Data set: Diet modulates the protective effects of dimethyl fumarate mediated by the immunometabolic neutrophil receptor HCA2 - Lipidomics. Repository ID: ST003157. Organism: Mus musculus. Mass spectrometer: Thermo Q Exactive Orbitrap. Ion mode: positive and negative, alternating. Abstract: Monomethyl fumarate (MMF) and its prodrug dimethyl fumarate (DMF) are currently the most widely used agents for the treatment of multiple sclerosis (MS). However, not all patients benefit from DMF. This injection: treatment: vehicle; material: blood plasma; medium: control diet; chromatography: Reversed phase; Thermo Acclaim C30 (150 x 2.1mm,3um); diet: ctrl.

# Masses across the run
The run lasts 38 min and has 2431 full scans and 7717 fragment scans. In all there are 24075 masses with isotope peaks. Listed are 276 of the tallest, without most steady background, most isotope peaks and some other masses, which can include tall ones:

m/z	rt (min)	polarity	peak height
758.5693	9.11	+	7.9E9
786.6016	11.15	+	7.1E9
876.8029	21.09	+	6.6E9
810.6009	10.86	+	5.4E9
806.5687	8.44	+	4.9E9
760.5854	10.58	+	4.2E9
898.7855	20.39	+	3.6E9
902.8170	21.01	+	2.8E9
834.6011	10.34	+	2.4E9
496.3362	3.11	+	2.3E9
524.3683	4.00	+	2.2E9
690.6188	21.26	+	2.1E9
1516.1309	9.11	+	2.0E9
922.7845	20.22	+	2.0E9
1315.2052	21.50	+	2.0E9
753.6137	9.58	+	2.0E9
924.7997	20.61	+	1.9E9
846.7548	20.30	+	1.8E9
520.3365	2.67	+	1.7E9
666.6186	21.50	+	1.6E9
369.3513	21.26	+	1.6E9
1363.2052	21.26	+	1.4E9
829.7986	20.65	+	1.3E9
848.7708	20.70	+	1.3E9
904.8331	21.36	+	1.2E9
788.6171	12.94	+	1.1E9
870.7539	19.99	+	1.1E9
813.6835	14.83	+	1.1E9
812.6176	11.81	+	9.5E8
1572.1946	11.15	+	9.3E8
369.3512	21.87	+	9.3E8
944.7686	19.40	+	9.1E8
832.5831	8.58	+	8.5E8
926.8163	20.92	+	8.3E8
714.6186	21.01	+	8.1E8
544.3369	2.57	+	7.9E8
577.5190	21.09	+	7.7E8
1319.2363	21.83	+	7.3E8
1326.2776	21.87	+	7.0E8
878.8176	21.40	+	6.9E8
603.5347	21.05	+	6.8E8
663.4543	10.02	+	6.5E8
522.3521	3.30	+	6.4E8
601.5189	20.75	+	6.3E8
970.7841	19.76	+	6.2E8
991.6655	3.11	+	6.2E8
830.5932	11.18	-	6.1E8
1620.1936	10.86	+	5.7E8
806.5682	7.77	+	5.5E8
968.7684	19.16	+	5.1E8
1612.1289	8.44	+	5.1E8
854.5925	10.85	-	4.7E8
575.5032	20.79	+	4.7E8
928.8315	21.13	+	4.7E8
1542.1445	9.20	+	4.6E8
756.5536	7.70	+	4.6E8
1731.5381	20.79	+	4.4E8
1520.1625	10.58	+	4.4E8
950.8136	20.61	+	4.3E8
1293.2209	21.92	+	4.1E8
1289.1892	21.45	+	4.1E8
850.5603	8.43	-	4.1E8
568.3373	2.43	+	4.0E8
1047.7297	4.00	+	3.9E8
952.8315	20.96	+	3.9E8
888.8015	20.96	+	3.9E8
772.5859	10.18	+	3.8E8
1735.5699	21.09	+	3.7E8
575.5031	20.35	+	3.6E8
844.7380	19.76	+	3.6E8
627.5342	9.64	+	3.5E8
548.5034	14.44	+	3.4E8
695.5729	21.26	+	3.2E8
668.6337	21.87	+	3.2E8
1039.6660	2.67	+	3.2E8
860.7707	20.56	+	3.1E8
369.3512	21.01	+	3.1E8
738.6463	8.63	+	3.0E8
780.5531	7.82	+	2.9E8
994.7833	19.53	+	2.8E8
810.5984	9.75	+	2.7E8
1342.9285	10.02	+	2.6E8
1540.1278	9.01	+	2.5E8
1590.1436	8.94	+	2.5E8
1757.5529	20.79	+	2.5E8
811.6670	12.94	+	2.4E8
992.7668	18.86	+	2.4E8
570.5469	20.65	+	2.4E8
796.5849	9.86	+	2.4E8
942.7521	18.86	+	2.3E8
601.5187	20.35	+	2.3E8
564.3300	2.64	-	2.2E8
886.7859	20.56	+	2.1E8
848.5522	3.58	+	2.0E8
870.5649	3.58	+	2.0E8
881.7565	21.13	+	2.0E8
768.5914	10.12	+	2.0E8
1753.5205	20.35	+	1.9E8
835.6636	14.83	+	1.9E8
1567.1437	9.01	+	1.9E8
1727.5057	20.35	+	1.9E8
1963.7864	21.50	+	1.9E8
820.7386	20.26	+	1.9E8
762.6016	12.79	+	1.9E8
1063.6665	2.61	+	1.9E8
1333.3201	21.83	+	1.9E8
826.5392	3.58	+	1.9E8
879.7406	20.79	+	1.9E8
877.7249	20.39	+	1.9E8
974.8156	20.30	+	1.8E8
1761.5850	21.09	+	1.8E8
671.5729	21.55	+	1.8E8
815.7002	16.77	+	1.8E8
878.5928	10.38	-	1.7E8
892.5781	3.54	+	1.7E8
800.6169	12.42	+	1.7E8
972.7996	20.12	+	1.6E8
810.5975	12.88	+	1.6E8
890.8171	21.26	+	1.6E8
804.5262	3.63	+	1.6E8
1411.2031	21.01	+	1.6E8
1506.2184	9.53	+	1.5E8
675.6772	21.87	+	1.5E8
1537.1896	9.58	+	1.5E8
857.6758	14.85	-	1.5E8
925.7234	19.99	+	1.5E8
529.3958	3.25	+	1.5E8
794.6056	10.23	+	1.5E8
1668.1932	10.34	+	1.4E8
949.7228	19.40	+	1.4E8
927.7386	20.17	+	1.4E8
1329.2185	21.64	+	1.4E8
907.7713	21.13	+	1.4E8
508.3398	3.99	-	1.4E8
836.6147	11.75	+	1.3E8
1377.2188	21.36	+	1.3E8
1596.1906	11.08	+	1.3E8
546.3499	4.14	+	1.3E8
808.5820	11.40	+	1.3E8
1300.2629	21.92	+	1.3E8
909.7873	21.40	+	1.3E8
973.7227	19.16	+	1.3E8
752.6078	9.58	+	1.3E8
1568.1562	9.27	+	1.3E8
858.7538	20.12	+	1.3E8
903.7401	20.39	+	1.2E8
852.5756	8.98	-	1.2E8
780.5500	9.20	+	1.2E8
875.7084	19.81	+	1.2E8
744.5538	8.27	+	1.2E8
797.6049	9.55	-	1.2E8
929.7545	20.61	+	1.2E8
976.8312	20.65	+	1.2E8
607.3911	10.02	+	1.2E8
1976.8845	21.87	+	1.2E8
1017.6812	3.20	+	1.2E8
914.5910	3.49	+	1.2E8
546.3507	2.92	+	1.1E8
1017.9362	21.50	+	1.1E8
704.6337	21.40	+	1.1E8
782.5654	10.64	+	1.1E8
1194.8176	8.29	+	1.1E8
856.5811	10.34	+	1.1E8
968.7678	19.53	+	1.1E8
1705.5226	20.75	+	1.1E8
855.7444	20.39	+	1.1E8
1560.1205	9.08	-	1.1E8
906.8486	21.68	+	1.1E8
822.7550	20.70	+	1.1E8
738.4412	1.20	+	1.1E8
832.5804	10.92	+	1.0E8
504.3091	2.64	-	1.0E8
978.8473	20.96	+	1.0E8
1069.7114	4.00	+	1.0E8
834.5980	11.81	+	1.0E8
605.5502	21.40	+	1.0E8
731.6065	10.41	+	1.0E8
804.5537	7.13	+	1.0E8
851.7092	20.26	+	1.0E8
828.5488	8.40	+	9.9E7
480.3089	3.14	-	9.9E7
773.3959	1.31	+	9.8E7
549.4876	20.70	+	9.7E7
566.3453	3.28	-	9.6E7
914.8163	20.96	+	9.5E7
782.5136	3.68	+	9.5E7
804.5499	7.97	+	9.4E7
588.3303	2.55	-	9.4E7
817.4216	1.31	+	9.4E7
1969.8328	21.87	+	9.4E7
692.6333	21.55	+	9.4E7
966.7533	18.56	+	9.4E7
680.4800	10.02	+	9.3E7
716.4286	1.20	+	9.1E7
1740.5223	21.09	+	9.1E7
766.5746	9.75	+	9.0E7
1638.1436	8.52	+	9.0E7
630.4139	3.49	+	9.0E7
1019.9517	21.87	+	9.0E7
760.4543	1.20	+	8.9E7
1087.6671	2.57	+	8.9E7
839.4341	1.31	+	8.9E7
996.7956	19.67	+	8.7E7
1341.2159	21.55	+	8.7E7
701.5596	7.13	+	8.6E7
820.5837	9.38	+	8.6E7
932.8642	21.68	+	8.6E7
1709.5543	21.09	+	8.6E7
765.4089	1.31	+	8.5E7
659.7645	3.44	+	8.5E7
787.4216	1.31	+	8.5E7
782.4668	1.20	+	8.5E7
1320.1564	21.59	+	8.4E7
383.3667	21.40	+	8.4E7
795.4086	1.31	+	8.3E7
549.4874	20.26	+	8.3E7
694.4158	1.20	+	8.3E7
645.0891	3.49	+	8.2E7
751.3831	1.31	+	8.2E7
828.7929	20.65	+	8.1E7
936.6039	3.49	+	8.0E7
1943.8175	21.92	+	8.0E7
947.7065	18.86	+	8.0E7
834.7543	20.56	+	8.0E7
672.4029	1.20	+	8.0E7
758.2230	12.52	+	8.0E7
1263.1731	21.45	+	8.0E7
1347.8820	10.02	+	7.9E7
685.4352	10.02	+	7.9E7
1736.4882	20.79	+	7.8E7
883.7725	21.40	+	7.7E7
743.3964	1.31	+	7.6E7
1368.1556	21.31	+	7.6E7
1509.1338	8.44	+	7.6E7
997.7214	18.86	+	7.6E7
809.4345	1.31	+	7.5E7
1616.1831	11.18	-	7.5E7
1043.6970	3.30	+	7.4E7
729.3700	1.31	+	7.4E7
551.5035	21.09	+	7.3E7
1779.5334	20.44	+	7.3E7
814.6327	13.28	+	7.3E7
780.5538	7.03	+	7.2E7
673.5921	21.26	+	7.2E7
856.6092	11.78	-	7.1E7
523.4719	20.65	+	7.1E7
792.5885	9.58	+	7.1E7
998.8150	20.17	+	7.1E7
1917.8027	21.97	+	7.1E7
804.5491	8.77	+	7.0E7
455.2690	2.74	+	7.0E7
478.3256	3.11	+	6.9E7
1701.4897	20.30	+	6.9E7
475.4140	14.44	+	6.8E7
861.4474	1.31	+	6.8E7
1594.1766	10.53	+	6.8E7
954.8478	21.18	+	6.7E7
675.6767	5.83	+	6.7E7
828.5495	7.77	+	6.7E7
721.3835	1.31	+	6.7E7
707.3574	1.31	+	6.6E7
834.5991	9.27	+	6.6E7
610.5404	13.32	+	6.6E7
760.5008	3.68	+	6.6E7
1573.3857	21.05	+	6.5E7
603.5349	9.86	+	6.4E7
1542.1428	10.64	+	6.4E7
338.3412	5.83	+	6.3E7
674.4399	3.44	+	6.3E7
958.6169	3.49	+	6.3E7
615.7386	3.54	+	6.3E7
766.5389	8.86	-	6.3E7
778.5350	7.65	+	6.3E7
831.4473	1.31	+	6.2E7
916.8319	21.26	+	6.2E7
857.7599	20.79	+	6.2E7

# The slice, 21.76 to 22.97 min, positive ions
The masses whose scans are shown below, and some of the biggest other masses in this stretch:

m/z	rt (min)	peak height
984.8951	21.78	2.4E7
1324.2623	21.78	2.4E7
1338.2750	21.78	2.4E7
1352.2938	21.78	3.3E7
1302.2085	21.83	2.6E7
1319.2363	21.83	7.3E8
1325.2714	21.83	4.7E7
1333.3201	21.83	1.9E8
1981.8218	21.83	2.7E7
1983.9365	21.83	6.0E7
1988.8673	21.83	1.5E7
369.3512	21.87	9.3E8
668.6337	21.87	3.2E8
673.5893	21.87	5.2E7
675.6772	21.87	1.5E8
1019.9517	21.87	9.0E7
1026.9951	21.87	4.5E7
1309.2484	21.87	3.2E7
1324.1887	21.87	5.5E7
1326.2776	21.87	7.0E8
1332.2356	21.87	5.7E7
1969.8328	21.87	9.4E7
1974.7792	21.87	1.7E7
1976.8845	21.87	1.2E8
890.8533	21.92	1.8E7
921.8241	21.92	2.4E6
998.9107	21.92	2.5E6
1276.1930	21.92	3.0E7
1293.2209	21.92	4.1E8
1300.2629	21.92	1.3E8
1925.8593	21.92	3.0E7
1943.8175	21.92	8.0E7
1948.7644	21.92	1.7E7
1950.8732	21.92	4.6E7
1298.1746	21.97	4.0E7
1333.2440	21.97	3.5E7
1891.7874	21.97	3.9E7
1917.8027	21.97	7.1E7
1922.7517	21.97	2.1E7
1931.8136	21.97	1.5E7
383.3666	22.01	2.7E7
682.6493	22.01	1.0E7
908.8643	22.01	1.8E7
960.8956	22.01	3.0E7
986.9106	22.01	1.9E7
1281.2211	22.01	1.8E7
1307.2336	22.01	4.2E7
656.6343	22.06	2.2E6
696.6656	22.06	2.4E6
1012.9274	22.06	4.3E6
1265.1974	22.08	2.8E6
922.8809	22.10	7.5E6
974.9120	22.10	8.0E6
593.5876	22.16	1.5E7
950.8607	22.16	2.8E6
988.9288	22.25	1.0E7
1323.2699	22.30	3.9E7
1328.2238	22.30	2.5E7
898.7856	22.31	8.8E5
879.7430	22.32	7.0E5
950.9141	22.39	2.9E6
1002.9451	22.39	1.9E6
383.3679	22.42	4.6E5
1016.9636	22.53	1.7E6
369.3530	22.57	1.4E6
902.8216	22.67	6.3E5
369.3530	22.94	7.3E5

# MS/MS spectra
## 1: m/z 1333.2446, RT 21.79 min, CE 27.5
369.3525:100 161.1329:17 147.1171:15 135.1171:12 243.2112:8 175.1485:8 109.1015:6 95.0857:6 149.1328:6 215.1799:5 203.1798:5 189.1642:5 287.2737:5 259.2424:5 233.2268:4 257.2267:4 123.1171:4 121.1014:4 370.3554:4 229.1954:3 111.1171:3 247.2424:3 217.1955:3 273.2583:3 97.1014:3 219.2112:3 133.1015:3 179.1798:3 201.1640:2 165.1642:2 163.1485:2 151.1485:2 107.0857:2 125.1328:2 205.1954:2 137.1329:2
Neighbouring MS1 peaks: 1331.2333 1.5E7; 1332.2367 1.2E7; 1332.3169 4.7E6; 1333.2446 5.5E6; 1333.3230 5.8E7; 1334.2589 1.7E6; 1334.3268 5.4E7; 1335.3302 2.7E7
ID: Small ions: 161.1329 C12H17+, 149.1328 C11H17+, 147.1171 C11H15+, 135.1171 C10H15+, 109.1015 C8H13+, 95.0857 C7H11+. No formula scored well. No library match. The spectrum may be mixed.

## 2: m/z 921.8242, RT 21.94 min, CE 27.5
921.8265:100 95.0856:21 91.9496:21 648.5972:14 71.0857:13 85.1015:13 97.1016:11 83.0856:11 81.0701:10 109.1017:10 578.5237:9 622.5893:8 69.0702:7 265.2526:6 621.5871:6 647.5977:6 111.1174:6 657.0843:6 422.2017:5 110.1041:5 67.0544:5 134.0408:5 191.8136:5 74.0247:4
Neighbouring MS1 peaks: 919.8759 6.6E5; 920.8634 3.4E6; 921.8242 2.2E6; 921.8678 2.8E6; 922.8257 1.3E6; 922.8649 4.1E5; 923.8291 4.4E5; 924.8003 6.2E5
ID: Best ion formula, uncertain: C59H110NaO5+. The spectrum may be mixed.
Fragment ions:
  921.8265: C59H110NaO5+ (precursor)
  621.5871: C40H77O4+
  111.1174: C8H15+
  109.1017: C8H13+
  97.1016: C7H13+
  95.0856: C7H11+
  85.1015: C6H13+
  83.0856: C6H11+
  81.0701: C6H9+
  71.0857: C5H11+
  69.0702: C5H9+
  67.0544: C5H7+

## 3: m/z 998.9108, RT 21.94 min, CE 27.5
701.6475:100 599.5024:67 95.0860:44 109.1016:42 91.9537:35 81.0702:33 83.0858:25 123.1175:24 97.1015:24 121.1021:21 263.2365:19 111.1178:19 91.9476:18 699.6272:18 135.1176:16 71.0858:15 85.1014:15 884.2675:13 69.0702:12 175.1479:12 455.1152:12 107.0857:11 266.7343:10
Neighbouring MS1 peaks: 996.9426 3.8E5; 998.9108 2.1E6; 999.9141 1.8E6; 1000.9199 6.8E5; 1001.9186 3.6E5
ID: [M+NH4]+ of TG 61:4, C64H116O6 (rule-based lipid annotation).
Fragment ions:
  701.6475: C46H85O4+
  699.6272: C46H83O4+
  599.5024: C39H67O4+
  263.2365: C18H31O+
  175.1479: C13H19+
  135.1176: C10H15+
  123.1175: C9H15+
  121.1021: C9H13+
  111.1178: C8H15+
  109.1016: C8H13+
  107.0857: C8H11+
  97.1015: C7H13+
  95.0860: C7H11+
  85.1014: C6H13+
  83.0858: C6H11+
  81.0702: C6H9+
  71.0858: C5H11+
  69.0702: C5H9+

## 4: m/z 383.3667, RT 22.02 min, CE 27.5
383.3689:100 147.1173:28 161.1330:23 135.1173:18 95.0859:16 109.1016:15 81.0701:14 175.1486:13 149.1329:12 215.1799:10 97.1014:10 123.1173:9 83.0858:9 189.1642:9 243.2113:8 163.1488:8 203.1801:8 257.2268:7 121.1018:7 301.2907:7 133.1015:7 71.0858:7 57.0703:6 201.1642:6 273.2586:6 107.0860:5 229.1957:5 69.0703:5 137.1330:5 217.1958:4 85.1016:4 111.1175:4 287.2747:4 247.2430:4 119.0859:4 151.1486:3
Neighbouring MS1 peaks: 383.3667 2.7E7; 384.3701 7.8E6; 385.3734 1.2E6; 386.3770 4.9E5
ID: Ion formula C28H47+; adduct and structure open. Likely class: Steroids and steroid derivatives.
Possible structures (probability):
  Campesterol, CC(C)C(C)CCC(C)C1CCC2C3CC=C4CC(O)CCC4(C)C3CCC12C as [M+H-H2O]+ (26%)
  6alpha-hydroxycampestanol, CC(C)C(C)CCC(C)C1CCC2C3CC(O)C4CC(O)CCC4(C)C3CCC12C as [M+H-2H2O]+ (4%)
  not listed (70%)
Fragment ions:
  383.3689: C28H47+ (precursor)
  301.2907: C22H37+
  287.2747: C21H35+
  273.2586: C20H33+
  257.2268: C19H29+
  247.2430: C18H31+
  243.2113: C18H27+
  229.1957: C17H25+
  217.1958: C16H25+
  215.1799: C16H23+
  203.1801: C15H23+
  201.1642: C15H21+
  189.1642: C14H21+
  175.1486: C13H19+
  163.1488: C12H19+
  161.1330: C12H17+
  151.1486: C11H19+
  149.1329: C11H17+
  147.1173: C11H15+
  137.1330: C10H17+
  135.1173: C10H15+
  133.1015: C10H13+
  123.1173: C9H15+
  121.1018: C9H13+
  119.0859: C9H11+
  111.1175: C8H15+
  109.1016: C8H13+
  107.0860: C8H11+
  97.1014: C7H13+
  95.0859: C7H11+
  85.1016: C6H13+
  83.0858: C6H11+
  81.0701: C6H9+
  71.0858: C5H11+
  69.0703: C5H9+
  57.0703: C4H9+

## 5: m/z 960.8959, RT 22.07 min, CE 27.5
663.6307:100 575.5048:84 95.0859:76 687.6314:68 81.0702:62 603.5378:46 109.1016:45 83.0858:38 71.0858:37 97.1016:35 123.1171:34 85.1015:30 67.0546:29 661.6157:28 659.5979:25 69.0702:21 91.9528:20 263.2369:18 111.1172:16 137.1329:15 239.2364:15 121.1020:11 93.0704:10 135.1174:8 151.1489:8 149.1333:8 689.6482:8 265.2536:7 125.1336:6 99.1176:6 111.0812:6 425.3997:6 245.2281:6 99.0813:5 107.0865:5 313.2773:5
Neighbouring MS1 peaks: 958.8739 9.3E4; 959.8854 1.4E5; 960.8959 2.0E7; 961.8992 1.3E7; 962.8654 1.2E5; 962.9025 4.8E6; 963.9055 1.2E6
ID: triacylglycerol; TG 58:2; C61H114O6; [M+NH4]+. Only the total of carbons and double bonds is known.
Fragment ions:
  689.6482: C45H85O4+
  687.6314: C45H83O4+
  663.6307: C43H83O4+
  661.6157: C43H81O4+
  659.5979: C43H79O4+
  603.5378: C39H71O4+
  575.5048: C37H67O4+
  425.3997: C27H53O3+
  265.2536: C18H33O+
  263.2369: C18H31O+
  245.2281: C18H29+
  239.2364: C16H31O+
  151.1489: C11H19+
  149.1333: C11H17+
  137.1329: C10H17+
  135.1174: C10H15+
  125.1336: C9H17+
  123.1171: C9H15+
  121.1020: C9H13+
  111.1172: C8H15+
  111.0812: C7H11O+
  109.1016: C8H13+
  107.0865: C8H11+
  99.1176: C7H15+
  99.0813: C6H11O+
  97.1016: C7H13+
  95.0859: C7H11+
  93.0704: C7H9+
  85.1015: C6H13+
  83.0858: C6H11+
  81.0702: C6H9+
  71.0858: C5H11+
  69.0702: C5H9+
  67.0546: C5H7+

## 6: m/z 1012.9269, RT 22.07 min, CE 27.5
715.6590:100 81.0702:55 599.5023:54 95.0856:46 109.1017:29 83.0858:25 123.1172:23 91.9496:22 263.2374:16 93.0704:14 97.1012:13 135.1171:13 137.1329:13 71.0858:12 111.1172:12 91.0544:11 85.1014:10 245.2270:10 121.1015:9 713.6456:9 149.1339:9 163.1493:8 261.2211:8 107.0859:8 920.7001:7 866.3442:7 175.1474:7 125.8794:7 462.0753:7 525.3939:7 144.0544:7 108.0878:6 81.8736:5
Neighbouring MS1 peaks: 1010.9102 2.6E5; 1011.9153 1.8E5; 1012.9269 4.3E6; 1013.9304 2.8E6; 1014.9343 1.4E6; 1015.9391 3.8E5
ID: Lipid: TG 62:4 (C65H118O6, [M+NH4]+).
Fragment ions:
  715.6590: C47H87O4+
  713.6456: C47H85O4+
  599.5023: C39H67O4+
  263.2374: C18H31O+
  261.2211: C18H29O+
  245.2270: C18H29+
  175.1474: C13H19+
  163.1493: C12H19+
  149.1339: C11H17+
  137.1329: C10H17+
  135.1171: C10H15+
  123.1172: C9H15+
  121.1015: C9H13+
  111.1172: C8H15+
  109.1017: C8H13+
  107.0859: C8H11+
  97.1012: C7H13+
  95.0856: C7H11+
  93.0704: C7H9+
  91.0544: C7H7+
  85.1014: C6H13+
  83.0858: C6H11+
  81.0702: C6H9+
  71.0858: C5H11+

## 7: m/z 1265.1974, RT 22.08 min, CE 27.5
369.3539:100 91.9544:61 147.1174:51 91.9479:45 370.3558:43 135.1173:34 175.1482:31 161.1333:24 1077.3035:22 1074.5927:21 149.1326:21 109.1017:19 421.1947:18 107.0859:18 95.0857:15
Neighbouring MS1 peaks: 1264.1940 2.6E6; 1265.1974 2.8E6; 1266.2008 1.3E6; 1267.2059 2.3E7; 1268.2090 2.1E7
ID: Small ions: 161.1333 C12H17+, 147.1174 C11H15+, 135.1173 C10H15+, 109.1017 C8H13+, 107.0859 C8H11+, 95.0857 C7H11+. No formula scored well. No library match.

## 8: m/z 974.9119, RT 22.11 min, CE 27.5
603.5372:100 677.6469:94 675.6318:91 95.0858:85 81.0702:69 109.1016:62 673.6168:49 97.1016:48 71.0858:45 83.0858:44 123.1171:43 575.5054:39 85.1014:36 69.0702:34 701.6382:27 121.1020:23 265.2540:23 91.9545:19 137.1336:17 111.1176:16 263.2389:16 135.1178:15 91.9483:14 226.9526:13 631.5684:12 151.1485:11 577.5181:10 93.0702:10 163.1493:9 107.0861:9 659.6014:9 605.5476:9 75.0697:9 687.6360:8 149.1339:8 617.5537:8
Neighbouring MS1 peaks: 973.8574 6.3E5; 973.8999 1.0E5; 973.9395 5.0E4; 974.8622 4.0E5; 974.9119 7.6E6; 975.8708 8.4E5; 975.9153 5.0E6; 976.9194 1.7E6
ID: Ion formula C62H120NO6+; adduct and structure open. Likely class: Glycerolipids.
Fragment ions:
  687.6360: C45H83O4+
  677.6469: C44H85O4+
  675.6318: C44H83O4+
  673.6168: C44H81O4+
  659.6014: C43H79O4+
  631.5684: C41H75O4+
  617.5537: C40H73O4+
  605.5476: C39H73O4+
  603.5372: C39H71O4+
  577.5181: C37H69O4+
  575.5054: C37H67O4+
  265.2540: C18H33O+
  263.2389: C18H31O+
  163.1493: C12H19+
  151.1485: C11H19+
  149.1339: C11H17+
  137.1336: C10H17+
  135.1178: C10H15+
  123.1171: C9H15+
  121.1020: C9H13+
  111.1176: C8H15+
  109.1016: C8H13+
  107.0861: C8H11+
  97.1016: C7H13+
  95.0858: C7H11+
  93.0702: C7H9+
  85.1014: C6H13+
  83.0858: C6H11+
  81.0702: C6H9+
  71.0858: C5H11+
  69.0702: C5H9+

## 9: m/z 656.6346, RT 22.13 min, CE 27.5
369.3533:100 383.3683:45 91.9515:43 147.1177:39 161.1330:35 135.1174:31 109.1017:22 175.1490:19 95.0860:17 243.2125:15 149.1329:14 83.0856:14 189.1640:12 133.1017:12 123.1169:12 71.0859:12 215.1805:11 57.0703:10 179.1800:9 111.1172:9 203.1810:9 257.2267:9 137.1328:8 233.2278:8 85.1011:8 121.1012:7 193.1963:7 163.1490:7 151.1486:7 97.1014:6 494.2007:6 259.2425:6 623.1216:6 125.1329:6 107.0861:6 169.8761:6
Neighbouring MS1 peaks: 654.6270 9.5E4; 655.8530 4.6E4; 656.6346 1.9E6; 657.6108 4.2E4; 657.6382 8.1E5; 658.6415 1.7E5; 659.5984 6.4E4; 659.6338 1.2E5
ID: Fragments are those of a cholesteryl ester. Mass fits CE 17:0, C44H78O2, as [M+NH4]+. The spectrum gives chain length, not branching or attachment site.
Fragment ions:
  383.3683: C28H47+
  369.3533: C27H45+
  259.2425: C19H31+
  257.2267: C19H29+
  243.2125: C18H27+
  233.2278: C17H29+
  215.1805: C16H23+
  203.1810: C15H23+
  193.1963: C14H25+
  189.1640: C14H21+
  179.1800: C13H23+
  175.1490: C13H19+
  163.1490: C12H19+
  161.1330: C12H17+
  151.1486: C11H19+
  149.1329: C11H17+
  147.1177: C11H15+
  137.1328: C10H17+
  135.1174: C10H15+
  133.1017: C10H13+
  125.1329: C9H17+
  123.1169: C9H15+
  121.1012: C9H13+
  111.1172: C8H15+
  109.1017: C8H13+
  107.0861: C8H11+
  97.1014: C7H13+
  95.0860: C7H11+
  85.1011: C6H13+
  83.0856: C6H11+
  71.0859: C5H11+
  57.0703: C4H9+

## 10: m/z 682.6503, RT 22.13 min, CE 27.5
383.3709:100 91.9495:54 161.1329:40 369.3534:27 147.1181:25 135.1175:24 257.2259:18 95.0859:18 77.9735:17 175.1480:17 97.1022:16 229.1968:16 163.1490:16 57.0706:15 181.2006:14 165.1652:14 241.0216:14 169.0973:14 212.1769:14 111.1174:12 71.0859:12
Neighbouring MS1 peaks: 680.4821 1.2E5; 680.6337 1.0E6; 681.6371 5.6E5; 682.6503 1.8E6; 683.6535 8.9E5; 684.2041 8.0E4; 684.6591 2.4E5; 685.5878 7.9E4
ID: Ion C46H84NO2+, likely [M+NH4]+ of C46H80O2; structure open. Likely class: Steroids and steroid derivatives.
Fragment ions:
  383.3709: C28H47+
  369.3534: C27H45+
  257.2259: C19H29+
  229.1968: C17H25+
  175.1480: C13H19+
  165.1652: C12H21+
  163.1490: C12H19+
  161.1329: C12H17+
  147.1181: C11H15+
  135.1175: C10H15+
  111.1174: C8H15+
  97.1022: C7H13+
  95.0859: C7H11+
  71.0859: C5H11+
  57.0706: C4H9+

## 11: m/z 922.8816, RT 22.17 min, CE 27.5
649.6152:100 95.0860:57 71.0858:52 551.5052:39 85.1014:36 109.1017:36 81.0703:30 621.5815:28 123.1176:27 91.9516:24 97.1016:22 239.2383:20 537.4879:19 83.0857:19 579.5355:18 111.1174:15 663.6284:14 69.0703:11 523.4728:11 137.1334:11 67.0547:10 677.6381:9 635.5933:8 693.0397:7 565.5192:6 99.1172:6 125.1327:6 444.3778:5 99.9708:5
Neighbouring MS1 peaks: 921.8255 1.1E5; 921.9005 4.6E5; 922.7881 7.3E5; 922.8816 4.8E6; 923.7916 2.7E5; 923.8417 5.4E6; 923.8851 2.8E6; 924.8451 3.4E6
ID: triacylglycerol; TG 55:0; C58H112O6; [M+NH4]+.
Fragment ions:
  663.6284: C43H83O4+
  649.6152: C42H81O4+
  621.5815: C40H77O4+
  579.5355: C37H71O4+
  565.5192: C36H69O4+
  551.5052: C35H67O4+
  537.4879: C34H65O4+
  523.4728: C33H63O4+
  239.2383: C16H31O+
  137.1334: C10H17+
  125.1327: C9H17+
  123.1176: C9H15+
  111.1174: C8H15+
  109.1017: C8H13+
  99.1172: C7H15+
  97.1016: C7H13+
  95.0860: C7H11+
  85.1014: C6H13+
  83.0857: C6H11+
  81.0703: C6H9+
  71.0858: C5H11+
  69.0703: C5H9+
  67.0547: C5H7+

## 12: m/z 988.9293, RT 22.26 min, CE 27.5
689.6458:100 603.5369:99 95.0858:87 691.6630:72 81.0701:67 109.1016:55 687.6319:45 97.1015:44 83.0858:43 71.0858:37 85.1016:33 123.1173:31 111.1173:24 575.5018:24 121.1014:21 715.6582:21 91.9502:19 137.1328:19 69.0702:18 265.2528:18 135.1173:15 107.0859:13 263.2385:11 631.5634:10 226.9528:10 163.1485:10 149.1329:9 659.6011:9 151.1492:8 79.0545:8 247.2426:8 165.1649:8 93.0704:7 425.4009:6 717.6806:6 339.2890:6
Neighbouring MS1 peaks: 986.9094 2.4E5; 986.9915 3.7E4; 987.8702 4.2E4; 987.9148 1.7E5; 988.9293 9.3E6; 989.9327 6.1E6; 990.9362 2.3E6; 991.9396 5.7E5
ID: [M+NH4]+ of TG 60:2, C63H118O6 (rule-based lipid annotation). Only the total of carbons and double bonds is known.
Fragment ions:
  717.6806: C47H89O4+
  715.6582: C47H87O4+
  691.6630: C45H87O4+
  689.6458: C45H85O4+
  687.6319: C45H83O4+
  659.6011: C43H79O4+
  631.5634: C41H75O4+
  603.5369: C39H71O4+
  575.5018: C37H67O4+
  425.4009: C27H53O3+
  339.2890: C21H39O3+
  265.2528: C18H33O+
  263.2385: C18H31O+
  247.2426: C18H31+
  165.1649: C12H21+
  163.1485: C12H19+
  151.1492: C11H19+
  149.1329: C11H17+
  137.1328: C10H17+
  135.1173: C10H15+
  123.1173: C9H15+
  121.1014: C9H13+
  111.1173: C8H15+
  109.1016: C8H13+
  107.0859: C8H11+
  97.1015: C7H13+
  95.0858: C7H11+
  93.0704: C7H9+
  85.1016: C6H13+
  83.0858: C6H11+
  81.0701: C6H9+
  79.0545: C6H7+
  71.0858: C5H11+
  69.0702: C5H9+

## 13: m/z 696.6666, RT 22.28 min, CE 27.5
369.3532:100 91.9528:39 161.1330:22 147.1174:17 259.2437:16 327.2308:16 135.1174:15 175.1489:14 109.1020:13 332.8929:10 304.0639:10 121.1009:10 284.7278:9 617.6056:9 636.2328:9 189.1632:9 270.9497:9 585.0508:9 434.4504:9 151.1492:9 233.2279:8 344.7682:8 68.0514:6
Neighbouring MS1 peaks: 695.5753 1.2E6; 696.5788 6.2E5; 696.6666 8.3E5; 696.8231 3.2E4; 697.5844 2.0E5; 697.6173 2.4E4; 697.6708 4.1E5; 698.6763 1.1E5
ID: Level 3: CE 20:1 | C47H82O2 | [M+NH4]+.
Fragment ions:
  617.6056: C45H77+
  369.3532: C27H45+
  327.2308: C22H31O2+
  259.2437: C19H31+
  233.2279: C17H29+
  189.1632: C14H21+
  175.1489: C13H19+
  161.1330: C12H17+
  151.1492: C11H19+
  147.1174: C11H15+
  135.1174: C10H15+
  121.1009: C9H13+
  109.1020: C8H13+

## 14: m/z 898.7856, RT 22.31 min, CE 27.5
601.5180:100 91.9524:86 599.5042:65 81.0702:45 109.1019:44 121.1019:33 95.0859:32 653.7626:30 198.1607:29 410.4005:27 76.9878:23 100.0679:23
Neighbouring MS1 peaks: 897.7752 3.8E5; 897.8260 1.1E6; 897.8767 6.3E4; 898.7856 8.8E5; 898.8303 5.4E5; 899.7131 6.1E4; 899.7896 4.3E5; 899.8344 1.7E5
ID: Ion formula C57H104NO6+; adduct and structure open. Likely class: Glycerolipids.
Fragment ions:
  601.5180: C39H69O4+
  599.5042: C39H67O4+
  410.4005: C26H52NO2+
  121.1019: C9H13+
  109.1019: C8H13+
  95.0859: C7H11+
  81.0702: C6H9+

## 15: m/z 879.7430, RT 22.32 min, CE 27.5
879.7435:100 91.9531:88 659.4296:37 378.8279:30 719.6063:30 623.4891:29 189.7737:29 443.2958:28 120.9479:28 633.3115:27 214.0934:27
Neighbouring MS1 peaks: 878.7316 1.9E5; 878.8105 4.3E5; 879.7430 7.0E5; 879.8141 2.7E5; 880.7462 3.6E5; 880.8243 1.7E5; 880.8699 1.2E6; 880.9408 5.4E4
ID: Ion formula C55H100NaO6+; adduct and structure open. Another ion of the same compound would help confirm this. Much of the strong signal is not assigned to this ion.

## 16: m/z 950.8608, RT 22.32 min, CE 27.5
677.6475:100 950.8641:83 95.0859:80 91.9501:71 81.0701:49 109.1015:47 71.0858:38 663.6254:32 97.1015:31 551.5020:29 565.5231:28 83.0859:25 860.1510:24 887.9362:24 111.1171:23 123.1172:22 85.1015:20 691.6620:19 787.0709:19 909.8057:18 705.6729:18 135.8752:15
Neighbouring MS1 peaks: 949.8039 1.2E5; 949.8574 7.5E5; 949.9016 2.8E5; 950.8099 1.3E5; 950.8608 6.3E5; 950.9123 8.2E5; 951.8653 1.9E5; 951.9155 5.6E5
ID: Small ions: 123.1172 C9H15+, 111.1171 C8H15+, 109.1015 C8H13+, 97.1015 C7H13+, 95.0859 C7H11+, 85.1015 C6H13+, 83.0859 C6H11+, 81.0701 C6H9+, 71.0858 C5H11+. No formula scored well. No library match. The spectrum may be mixed.

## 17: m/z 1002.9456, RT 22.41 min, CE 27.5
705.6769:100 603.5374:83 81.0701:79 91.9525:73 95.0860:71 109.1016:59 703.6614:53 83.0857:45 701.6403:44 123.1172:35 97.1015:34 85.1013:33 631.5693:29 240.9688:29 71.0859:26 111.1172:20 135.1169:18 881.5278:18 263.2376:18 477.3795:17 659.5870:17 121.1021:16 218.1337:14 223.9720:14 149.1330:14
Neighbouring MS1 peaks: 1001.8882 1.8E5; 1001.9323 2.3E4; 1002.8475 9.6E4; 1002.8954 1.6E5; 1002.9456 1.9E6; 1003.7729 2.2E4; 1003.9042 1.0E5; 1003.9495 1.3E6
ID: triacylglycerol; TG 61:2; C64H120O6; [M+NH4]+.
Fragment ions:
  705.6769: C46H89O4+
  703.6614: C46H87O4+
  631.5693: C41H75O4+
  603.5374: C39H71O4+
  263.2376: C18H31O+
  149.1330: C11H17+
  135.1169: C10H15+
  123.1172: C9H15+
  121.1021: C9H13+
  111.1172: C8H15+
  109.1016: C8H13+
  97.1015: C7H13+
  95.0860: C7H11+
  85.1013: C6H13+
  83.0857: C6H11+
  81.0701: C6H9+
  71.0859: C5H11+

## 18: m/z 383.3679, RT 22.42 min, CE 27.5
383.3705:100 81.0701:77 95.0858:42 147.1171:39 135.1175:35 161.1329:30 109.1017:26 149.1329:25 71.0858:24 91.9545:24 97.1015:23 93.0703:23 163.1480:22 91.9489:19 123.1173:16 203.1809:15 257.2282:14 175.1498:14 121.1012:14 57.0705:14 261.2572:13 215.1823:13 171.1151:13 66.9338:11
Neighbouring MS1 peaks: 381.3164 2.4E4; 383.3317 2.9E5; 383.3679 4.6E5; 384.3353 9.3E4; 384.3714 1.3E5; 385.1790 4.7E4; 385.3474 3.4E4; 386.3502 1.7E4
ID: Ion formula C28H47+; adduct and structure open. Likely class: Steroids and steroid derivatives.
Possible structures (probability):
  Campesterol, CC(C)C(C)CCC(C)C1CCC2C3CC=C4CC(O)CCC4(C)C3CCC12C as [M+H-H2O]+ (10%)
  6alpha-hydroxycampestanol, CC(C)C(C)CCC(C)C1CCC2C3CC(O)C4CC(O)CCC4(C)C3CCC12C as [M+H-2H2O]+ (6%)
  not listed (84%)
Fragment ions:
  383.3705: C28H47+ (precursor)
  261.2572: C19H33+
  257.2282: C19H29+
  203.1809: C15H23+
  175.1498: C13H19+
  163.1480: C12H19+
  161.1329: C12H17+
  149.1329: C11H17+
  147.1171: C11H15+
  135.1175: C10H15+
  123.1173: C9H15+
  121.1012: C9H13+
  109.1017: C8H13+
  97.1015: C7H13+
  95.0858: C7H11+
  93.0703: C7H9+
  81.0701: C6H9+
  71.0858: C5H11+
  57.0705: C4H9+

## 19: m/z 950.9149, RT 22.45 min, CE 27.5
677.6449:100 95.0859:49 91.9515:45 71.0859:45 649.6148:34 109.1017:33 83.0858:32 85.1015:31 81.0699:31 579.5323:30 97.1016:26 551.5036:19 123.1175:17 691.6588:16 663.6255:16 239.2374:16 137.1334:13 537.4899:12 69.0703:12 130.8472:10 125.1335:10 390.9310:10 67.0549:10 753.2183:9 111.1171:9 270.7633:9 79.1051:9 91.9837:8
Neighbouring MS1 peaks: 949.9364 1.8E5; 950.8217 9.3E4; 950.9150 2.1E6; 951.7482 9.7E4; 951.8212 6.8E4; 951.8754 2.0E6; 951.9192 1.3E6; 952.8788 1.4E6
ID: [M+NH4]+ of TG 57:0, C60H116O6 (rule-based lipid annotation).
Fragment ions:
  691.6588: C45H87O4+
  677.6449: C44H85O4+
  663.6255: C43H83O4+
  649.6148: C42H81O4+
  579.5323: C37H71O4+
  551.5036: C35H67O4+
  537.4899: C34H65O4+
  239.2374: C16H31O+
  137.1334: C10H17+
  125.1335: C9H17+
  123.1175: C9H15+
  111.1171: C8H15+
  109.1017: C8H13+
  97.1016: C7H13+
  95.0859: C7H11+
  85.1015: C6H13+
  83.0858: C6H11+
  81.0699: C6H9+
  71.0859: C5H11+
  69.0703: C5H9+
  67.0549: C5H7+

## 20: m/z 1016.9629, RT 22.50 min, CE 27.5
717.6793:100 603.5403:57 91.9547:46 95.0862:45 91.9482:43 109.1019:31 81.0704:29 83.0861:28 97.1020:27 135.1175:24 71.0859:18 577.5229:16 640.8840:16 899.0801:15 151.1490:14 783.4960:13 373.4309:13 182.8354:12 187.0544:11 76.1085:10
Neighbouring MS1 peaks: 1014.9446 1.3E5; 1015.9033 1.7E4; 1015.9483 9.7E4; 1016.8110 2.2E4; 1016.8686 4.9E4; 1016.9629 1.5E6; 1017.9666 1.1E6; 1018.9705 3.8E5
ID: Level 3: TG 62:2 | C65H122O6 | [M+NH4]+.
Fragment ions:
  717.6793: C47H89O4+
  603.5403: C39H71O4+
  577.5229: C37H69O4+
  151.1490: C11H19+
  135.1175: C10H15+
  109.1019: C8H13+
  97.1020: C7H13+
  95.0862: C7H11+
  83.0861: C6H11+
  81.0704: C6H9+
  71.0859: C5H11+

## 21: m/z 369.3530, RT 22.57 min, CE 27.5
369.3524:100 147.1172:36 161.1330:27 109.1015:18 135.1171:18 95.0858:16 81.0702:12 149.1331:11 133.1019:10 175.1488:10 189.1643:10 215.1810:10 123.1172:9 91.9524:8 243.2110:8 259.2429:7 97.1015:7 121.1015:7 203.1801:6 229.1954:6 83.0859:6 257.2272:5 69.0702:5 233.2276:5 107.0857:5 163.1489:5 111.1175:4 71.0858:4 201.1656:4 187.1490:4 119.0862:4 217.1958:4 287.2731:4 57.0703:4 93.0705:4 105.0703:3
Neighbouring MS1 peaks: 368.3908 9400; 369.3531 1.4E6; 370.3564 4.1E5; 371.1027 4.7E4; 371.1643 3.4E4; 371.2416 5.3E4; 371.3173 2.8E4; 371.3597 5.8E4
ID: Ion formula C27H45+; adduct and structure open. Likely class: Steroids and steroid derivatives.
Fragment ions:
  369.3524: C27H45+ (precursor)
  287.2731: C21H35+
  259.2429: C19H31+
  257.2272: C19H29+
  243.2110: C18H27+
  233.2276: C17H29+
  229.1954: C17H25+
  217.1958: C16H25+
  215.1810: C16H23+
  203.1801: C15H23+
  201.1656: C15H21+
  189.1643: C14H21+
  187.1490: C14H19+
  175.1488: C13H19+
  163.1489: C12H19+
  161.1330: C12H17+
  149.1331: C11H17+
  147.1172: C11H15+
  135.1171: C10H15+
  133.1019: C10H13+
  123.1172: C9H15+
  121.1015: C9H13+
  119.0862: C9H11+
  111.1175: C8H15+
  109.1015: C8H13+
  107.0857: C8H11+
  105.0703: C8H9+
  97.1015: C7H13+
  95.0858: C7H11+
  93.0705: C7H9+
  83.0859: C6H11+
  81.0702: C6H9+
  71.0858: C5H11+
  69.0702: C5H9+
  57.0703: C4H9+

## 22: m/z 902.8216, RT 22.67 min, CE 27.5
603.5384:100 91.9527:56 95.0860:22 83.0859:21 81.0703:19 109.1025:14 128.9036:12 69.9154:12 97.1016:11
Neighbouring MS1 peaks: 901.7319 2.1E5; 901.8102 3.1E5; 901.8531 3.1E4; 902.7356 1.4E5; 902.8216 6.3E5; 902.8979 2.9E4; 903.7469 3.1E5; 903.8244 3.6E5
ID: triacylglycerol; TG 54:3; C57H104O6; [M+NH4]+. Sum composition; the individual chains are not resolved.
Fragment ions:
  603.5384: C39H71O4+
  109.1025: C8H13+
  97.1016: C7H13+
  95.0860: C7H11+
  83.0859: C6H11+
  81.0703: C6H9+

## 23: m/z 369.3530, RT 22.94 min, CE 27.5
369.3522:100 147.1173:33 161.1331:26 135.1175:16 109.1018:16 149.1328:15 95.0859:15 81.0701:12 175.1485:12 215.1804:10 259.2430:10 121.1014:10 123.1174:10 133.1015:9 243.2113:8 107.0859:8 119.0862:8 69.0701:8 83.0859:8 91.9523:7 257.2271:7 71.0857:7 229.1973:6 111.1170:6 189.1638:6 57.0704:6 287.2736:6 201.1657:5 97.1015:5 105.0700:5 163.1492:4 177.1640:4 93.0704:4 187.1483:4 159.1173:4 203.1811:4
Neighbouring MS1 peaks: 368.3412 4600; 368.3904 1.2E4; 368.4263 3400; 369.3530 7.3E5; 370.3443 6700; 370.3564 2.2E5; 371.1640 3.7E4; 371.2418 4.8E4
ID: Ion formula C27H45+; adduct and structure open. Likely class: Steroids and steroid derivatives.
Fragment ions:
  369.3522: C27H45+ (precursor)
  287.2736: C21H35+
  259.2430: C19H31+
  257.2271: C19H29+
  243.2113: C18H27+
  229.1973: C17H25+
  215.1804: C16H23+
  203.1811: C15H23+
  201.1657: C15H21+
  189.1638: C14H21+
  187.1483: C14H19+
  177.1640: C13H21+
  175.1485: C13H19+
  163.1492: C12H19+
  161.1331: C12H17+
  159.1173: C12H15+
  149.1328: C11H17+
  147.1173: C11H15+
  135.1175: C10H15+
  133.1015: C10H13+
  123.1174: C9H15+
  121.1014: C9H13+
  119.0862: C9H11+
  111.1170: C8H15+
  109.1018: C8H13+
  107.0859: C8H11+
  105.0700: C8H9+
  97.1015: C7H13+
  95.0859: C7H11+
  93.0704: C7H9+
  83.0859: C6H11+
  81.0701: C6H9+
  71.0857: C5H11+
  69.0701: C5H9+
  57.0704: C4H9+

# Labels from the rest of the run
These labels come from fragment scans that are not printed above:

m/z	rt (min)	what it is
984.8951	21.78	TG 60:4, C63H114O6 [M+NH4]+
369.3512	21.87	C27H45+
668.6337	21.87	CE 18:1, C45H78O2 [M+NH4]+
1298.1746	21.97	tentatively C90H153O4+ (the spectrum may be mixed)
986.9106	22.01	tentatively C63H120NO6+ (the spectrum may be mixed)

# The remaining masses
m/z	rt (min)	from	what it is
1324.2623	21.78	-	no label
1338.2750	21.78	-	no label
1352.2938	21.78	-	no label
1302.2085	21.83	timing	probably [2M+H]+ of the molecule that gives 668.6337 (CE 18:1)
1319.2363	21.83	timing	probably [2M+NH4]+ of the molecule that gives 668.6337 (CE 18:1)
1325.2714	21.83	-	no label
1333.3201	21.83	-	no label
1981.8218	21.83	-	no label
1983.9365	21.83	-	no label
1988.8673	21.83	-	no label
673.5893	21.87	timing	probably [M+Na]+ of the molecule that gives 668.6337 (CE 18:1)
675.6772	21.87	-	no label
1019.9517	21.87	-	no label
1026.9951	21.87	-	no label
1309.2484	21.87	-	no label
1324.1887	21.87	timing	probably [2M+Na]+ of the molecule that gives 668.6337 (CE 18:1)
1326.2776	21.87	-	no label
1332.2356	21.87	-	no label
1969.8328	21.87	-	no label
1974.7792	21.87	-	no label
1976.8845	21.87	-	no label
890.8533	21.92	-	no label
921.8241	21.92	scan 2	tentatively C59H110NaO5+ (the spectrum may be mixed)
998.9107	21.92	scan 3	TG 61:4, C64H116O6 [M+NH4]+
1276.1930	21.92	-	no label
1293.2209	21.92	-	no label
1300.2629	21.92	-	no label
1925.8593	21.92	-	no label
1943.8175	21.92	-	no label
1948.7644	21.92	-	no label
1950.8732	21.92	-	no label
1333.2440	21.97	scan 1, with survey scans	probably an isotope peak of 1332.2356
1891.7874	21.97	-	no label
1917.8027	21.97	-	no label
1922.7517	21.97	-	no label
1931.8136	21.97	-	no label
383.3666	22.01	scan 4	C28H47+
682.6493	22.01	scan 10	probably C46H80O2 [M+NH4]+
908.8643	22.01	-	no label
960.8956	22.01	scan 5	TG 58:2, C61H114O6 [M+NH4]+
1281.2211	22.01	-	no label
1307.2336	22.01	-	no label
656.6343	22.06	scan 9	CE 17:0, C44H78O2 [M+NH4]+
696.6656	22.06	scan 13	CE 20:1, C47H82O2 [M+NH4]+
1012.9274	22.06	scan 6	TG 62:4, C65H118O6 [M+NH4]+
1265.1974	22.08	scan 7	no label
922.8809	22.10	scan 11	TG 55:0, C58H112O6 [M+NH4]+
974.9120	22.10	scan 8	C62H120NO6+
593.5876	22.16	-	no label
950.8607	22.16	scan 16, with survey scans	probably an isotope peak of 949.8571
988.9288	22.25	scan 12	TG 60:2, C63H118O6 [M+NH4]+
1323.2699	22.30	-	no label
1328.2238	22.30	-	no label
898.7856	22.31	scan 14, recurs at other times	C57H104NO6+ (perhaps background, or a peak's tail)
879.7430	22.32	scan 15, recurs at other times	probably C55H100NaO6+ (the spectrum may be mixed) (perhaps background, or a peak's tail)
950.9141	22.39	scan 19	TG 57:0, C60H116O6 [M+NH4]+
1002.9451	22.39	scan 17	TG 61:2, C64H120O6 [M+NH4]+
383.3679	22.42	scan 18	C28H47+
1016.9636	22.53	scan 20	TG 62:2, C65H122O6 [M+NH4]+
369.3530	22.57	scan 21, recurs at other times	C27H45+ (perhaps background, or a peak's tail)
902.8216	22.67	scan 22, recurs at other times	TG 54:3, C57H104O6 [M+NH4]+ (perhaps background, or a peak's tail)
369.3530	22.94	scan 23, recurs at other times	C27H45+ (perhaps background, or a peak's tail)

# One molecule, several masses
- At 21.87 min, 5 masses probably come from one molecule, CE 18:1 (C45H78O2): 668.6337 [M+NH4]+, 673.5893 [M+Na]+, 1302.2085 [2M+H]+, 1324.1887 [2M+Na]+ and 1319.2363 [2M+NH4]+.